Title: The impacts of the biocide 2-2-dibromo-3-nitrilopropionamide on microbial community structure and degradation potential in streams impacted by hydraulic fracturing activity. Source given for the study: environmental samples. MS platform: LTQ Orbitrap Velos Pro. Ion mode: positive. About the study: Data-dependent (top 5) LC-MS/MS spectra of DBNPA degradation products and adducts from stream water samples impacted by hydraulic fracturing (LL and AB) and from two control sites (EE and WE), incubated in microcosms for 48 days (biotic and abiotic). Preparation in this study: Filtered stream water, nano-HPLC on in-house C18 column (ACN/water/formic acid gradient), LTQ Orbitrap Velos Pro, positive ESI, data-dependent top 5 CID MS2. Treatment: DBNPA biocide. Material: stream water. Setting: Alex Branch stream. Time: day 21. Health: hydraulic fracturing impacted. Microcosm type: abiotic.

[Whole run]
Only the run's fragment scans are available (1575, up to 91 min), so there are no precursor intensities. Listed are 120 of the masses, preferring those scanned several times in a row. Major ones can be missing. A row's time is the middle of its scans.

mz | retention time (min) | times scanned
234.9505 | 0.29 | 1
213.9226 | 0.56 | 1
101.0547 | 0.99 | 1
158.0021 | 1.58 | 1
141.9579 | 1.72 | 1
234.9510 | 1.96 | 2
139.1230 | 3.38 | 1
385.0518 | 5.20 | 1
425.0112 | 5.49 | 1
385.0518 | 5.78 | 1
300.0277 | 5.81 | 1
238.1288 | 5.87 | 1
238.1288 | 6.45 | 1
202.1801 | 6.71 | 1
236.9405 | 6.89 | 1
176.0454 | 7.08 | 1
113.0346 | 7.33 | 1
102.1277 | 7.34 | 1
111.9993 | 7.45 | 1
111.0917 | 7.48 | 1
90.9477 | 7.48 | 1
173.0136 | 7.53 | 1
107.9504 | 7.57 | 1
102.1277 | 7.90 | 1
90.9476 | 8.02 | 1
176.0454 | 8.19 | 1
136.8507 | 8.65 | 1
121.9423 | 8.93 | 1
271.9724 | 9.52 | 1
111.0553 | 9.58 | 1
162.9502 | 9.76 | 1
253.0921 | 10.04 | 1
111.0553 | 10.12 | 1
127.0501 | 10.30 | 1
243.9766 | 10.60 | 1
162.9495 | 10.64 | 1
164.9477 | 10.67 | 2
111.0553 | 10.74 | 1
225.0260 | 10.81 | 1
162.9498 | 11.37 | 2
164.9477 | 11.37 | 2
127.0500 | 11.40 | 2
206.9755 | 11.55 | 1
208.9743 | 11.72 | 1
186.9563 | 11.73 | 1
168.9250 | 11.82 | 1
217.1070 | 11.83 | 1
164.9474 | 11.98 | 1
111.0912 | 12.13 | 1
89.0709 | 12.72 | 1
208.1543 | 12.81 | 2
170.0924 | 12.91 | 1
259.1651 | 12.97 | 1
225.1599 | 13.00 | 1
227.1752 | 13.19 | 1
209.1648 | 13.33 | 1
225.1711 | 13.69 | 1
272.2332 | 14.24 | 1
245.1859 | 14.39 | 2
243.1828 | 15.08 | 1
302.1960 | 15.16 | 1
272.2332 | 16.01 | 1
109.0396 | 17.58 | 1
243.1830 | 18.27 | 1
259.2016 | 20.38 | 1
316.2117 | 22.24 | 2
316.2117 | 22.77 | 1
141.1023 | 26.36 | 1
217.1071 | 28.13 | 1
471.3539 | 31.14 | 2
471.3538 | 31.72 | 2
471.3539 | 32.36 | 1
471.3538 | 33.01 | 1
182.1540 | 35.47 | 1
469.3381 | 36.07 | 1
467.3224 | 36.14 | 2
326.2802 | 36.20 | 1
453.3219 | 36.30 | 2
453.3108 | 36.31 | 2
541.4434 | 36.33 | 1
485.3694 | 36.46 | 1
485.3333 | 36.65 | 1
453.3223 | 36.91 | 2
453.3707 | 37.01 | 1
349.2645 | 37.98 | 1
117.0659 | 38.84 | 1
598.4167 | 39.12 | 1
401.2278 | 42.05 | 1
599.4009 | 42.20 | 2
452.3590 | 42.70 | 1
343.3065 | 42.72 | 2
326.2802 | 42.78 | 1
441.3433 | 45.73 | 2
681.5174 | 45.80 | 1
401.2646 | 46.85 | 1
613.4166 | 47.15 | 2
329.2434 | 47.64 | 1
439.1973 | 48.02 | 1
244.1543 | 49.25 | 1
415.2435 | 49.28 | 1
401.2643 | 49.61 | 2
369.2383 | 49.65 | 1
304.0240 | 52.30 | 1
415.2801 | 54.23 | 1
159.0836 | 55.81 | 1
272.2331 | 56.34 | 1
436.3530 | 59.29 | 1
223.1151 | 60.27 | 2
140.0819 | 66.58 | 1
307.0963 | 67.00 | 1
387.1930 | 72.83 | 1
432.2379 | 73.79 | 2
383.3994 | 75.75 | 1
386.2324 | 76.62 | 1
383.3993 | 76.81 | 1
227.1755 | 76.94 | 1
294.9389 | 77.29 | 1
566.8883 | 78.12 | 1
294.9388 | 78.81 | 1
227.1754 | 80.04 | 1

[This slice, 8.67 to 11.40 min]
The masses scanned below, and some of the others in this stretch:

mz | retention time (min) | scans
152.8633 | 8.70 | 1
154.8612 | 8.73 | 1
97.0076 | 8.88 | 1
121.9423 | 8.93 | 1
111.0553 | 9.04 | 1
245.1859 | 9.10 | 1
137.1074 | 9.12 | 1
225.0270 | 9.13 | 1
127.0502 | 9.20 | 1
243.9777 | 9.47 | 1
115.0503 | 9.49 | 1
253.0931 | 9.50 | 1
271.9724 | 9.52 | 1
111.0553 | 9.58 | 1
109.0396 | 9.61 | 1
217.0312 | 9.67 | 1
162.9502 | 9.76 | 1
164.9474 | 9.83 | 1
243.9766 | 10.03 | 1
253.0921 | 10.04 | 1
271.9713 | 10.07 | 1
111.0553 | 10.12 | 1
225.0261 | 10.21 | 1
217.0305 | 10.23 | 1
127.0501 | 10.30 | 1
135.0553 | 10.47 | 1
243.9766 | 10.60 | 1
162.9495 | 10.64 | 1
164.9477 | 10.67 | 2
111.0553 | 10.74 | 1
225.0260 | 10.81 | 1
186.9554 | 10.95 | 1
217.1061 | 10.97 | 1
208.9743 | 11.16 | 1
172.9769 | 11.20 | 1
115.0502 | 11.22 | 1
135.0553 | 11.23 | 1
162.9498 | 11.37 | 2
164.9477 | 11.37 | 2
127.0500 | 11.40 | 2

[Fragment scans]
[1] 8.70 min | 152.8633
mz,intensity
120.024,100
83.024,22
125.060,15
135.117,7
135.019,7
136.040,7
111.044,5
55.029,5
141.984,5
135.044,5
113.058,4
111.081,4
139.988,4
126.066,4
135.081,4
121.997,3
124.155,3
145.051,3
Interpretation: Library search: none. No formula scored well.

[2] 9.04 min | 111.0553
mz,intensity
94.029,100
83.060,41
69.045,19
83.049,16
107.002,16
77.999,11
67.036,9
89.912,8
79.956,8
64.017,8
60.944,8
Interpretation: Ion C5H7N2O+, likely [M+H]+ of C5H6N2O; structure open.
Annotated peaks: 94.029 C5H4NO+ loss of NH3 | 83.060 C4H7N2+ loss of CO | 69.045 C3H5N2+ loss of C2H2O | 64.017 C4H2N+ loss of CH5NO

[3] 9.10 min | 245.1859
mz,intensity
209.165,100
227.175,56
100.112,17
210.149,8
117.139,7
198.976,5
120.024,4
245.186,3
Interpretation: Ion C12H25N2O3+, likely [M+H]+ of C12H24N2O3; structure open.
Chance of each structure for C12H24N2O3 [M+H]+: 6-(6-aminohexylamino)-6-oxohexanoic acid, NCCCCCCNC(=O)CCCCC(=O)O (in silico), p=0.14 | something else, p=0.86
Annotated peaks: 245.186 C12H25N2O3+ precursor | 227.175 C12H23N2O2+ loss of H2O | 210.149 C12H20NO2+ loss of H2O + NH3 | 209.165 C12H21N2O+ loss of 2 H2O | 117.139 C6H17N2+ loss of C6H8O3 | 100.112 C6H14N+ loss of C6H11NO3

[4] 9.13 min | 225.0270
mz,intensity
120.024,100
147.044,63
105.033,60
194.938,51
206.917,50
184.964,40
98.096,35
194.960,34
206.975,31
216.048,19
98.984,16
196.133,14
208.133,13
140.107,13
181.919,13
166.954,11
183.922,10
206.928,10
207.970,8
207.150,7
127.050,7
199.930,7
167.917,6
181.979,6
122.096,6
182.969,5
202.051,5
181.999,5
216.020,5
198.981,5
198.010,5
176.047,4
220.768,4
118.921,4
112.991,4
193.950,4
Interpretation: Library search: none. No formula scored well. Small ions: 127.050 C5H7N2O2+.

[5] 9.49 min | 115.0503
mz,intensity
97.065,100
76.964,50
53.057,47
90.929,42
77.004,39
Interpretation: Ion C4H7N2O2+, likely [M+H]+ of C4H6N2O2; structure open. Some main peaks are unassigned, so the spectrum may be mixed.

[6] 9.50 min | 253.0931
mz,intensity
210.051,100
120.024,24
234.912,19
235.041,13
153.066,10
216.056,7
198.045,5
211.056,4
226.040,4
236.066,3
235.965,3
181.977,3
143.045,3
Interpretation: Ion C10H13N4O4+, likely [M+H]+ of C10H12N4O4; structure open.
Annotated peaks: 210.051 C8H8N3O4+ loss of C2H5N | 153.066 C7H9N2O2+ loss of C3H4N2O2

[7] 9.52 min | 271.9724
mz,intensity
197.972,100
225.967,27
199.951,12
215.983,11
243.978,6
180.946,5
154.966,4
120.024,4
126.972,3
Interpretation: Reads as inorganic or metal-containing ion.

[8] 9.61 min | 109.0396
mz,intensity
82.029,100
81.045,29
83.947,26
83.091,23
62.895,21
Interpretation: Ion C5H5N2O+, likely [M+H]+ of C5H4N2O; structure open.
Annotated peaks: 82.029 C4H4NO+ loss of HCN | 81.045 C4H5N2+ loss of CO

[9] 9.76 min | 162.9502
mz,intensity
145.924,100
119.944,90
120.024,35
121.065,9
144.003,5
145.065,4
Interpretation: Ion C3H4BrN2O+, likely [M+H]+ of C3H3BrN2O; structure open.
Chance of each structure for C3H3BrN2O [M+H]+: 4-bromo-1,2-oxazol-5-amine, Nc1oncc1Br, p=0.04 | 2-bromo-2-cyanoacetamide, N#CC(Br)C(N)=O, p=0.04 | 3-bromo-1,2-oxazol-5-amine, Nc1cc(Br)no1, p=0.04 | something else, p=0.88
Annotated peaks: 145.924 C3HBrNO+ loss of NH3 | 119.944 C2H3BrN+ loss of HNCO

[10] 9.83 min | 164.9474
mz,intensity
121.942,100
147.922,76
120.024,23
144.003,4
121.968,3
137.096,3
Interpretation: Reads as inorganic or metal-containing ion.

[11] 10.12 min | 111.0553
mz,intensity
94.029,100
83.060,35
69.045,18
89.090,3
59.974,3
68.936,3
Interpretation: Ion C5H7N2O+, likely [M+H]+ of C5H6N2O; structure open.
Annotated peaks: 94.029 C5H4NO+ loss of NH3 | 83.060 C4H7N2+ loss of CO | 69.045 C3H5N2+ loss of C2H2O

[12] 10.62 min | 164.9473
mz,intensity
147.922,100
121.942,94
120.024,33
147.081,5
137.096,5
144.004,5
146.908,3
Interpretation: Reads as inorganic or metal-containing ion.

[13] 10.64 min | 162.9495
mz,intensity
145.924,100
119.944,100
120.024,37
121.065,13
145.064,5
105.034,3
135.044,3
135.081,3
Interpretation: Ion C3H4BrN2O+, likely [M+H]+ of C3H3BrN2O; structure open.
Chance of each structure for C3H3BrN2O [M+H]+: 4-bromo-1,2-oxazol-5-amine, Nc1oncc1Br, p=0.04 | 2-bromo-2-cyanoacetamide, N#CC(Br)C(N)=O, p=0.04 | 3-bromo-1,2-oxazol-5-amine, Nc1cc(Br)no1, p=0.04 | something else, p=0.88
Annotated peaks: 145.924 C3HBrNO+ loss of NH3 | 119.944 C2H3BrN+ loss of HNCO

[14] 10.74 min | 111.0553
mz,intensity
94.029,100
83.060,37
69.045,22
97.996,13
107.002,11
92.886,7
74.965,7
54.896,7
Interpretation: Ion C5H7N2O+, likely [M+H]+ of C5H6N2O; structure open.
Annotated peaks: 94.029 C5H4NO+ loss of NH3 | 83.060 C4H7N2+ loss of CO | 69.045 C3H5N2+ loss of C2H2O

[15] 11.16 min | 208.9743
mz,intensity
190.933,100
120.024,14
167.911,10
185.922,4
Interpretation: Reads as inorganic or metal-containing ion.

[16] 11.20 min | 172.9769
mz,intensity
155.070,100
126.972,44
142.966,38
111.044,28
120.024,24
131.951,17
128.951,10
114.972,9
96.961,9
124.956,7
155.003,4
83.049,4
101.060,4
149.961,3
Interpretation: Reads as iron adduct ion (FeC4H7NO3+).

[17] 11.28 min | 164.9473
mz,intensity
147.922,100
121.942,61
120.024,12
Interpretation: Reads as inorganic or metal-containing ion.

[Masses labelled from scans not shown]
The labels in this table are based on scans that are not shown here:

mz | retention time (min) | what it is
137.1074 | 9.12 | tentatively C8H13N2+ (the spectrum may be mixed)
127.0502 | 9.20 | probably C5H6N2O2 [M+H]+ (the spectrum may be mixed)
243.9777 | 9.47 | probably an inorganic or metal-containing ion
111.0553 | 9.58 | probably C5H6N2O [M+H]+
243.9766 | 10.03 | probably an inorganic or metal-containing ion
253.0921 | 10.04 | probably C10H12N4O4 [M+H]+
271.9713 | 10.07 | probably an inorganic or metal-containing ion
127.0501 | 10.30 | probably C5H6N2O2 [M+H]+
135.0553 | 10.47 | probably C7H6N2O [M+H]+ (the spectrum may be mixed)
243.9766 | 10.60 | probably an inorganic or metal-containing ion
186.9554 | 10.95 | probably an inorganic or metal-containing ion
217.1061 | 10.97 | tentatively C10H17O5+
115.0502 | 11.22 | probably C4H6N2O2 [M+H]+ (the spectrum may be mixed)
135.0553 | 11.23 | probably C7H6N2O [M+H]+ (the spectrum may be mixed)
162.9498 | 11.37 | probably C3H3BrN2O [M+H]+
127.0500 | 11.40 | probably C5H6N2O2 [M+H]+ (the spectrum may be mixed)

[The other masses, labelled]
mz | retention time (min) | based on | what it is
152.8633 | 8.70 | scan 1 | unlabelled
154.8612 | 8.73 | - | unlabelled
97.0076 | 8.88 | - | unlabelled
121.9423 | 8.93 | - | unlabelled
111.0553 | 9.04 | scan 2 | probably C5H6N2O [M+H]+
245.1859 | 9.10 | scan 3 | probably C12H24N2O3 [M+H]+
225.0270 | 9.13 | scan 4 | unlabelled
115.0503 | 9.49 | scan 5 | probably C4H6N2O2 [M+H]+ (the spectrum may be mixed)
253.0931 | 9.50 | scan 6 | probably C10H12N4O4 [M+H]+
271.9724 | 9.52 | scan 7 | probably an inorganic or metal-containing ion
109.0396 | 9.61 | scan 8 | probably C5H4N2O [M+H]+
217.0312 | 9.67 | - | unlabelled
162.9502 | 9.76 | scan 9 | probably C3H3BrN2O [M+H]+
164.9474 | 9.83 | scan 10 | probably an inorganic or metal-containing ion
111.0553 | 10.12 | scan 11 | probably C5H6N2O [M+H]+
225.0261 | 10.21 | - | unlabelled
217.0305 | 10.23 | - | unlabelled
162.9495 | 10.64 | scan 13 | probably C3H3BrN2O [M+H]+
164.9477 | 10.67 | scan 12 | probably an inorganic or metal-containing ion
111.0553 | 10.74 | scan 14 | probably C5H6N2O [M+H]+
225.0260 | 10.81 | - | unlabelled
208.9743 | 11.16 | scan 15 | probably an inorganic or metal-containing ion
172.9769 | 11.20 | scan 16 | probably an iron adduct ion
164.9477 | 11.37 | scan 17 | probably an inorganic or metal-containing ion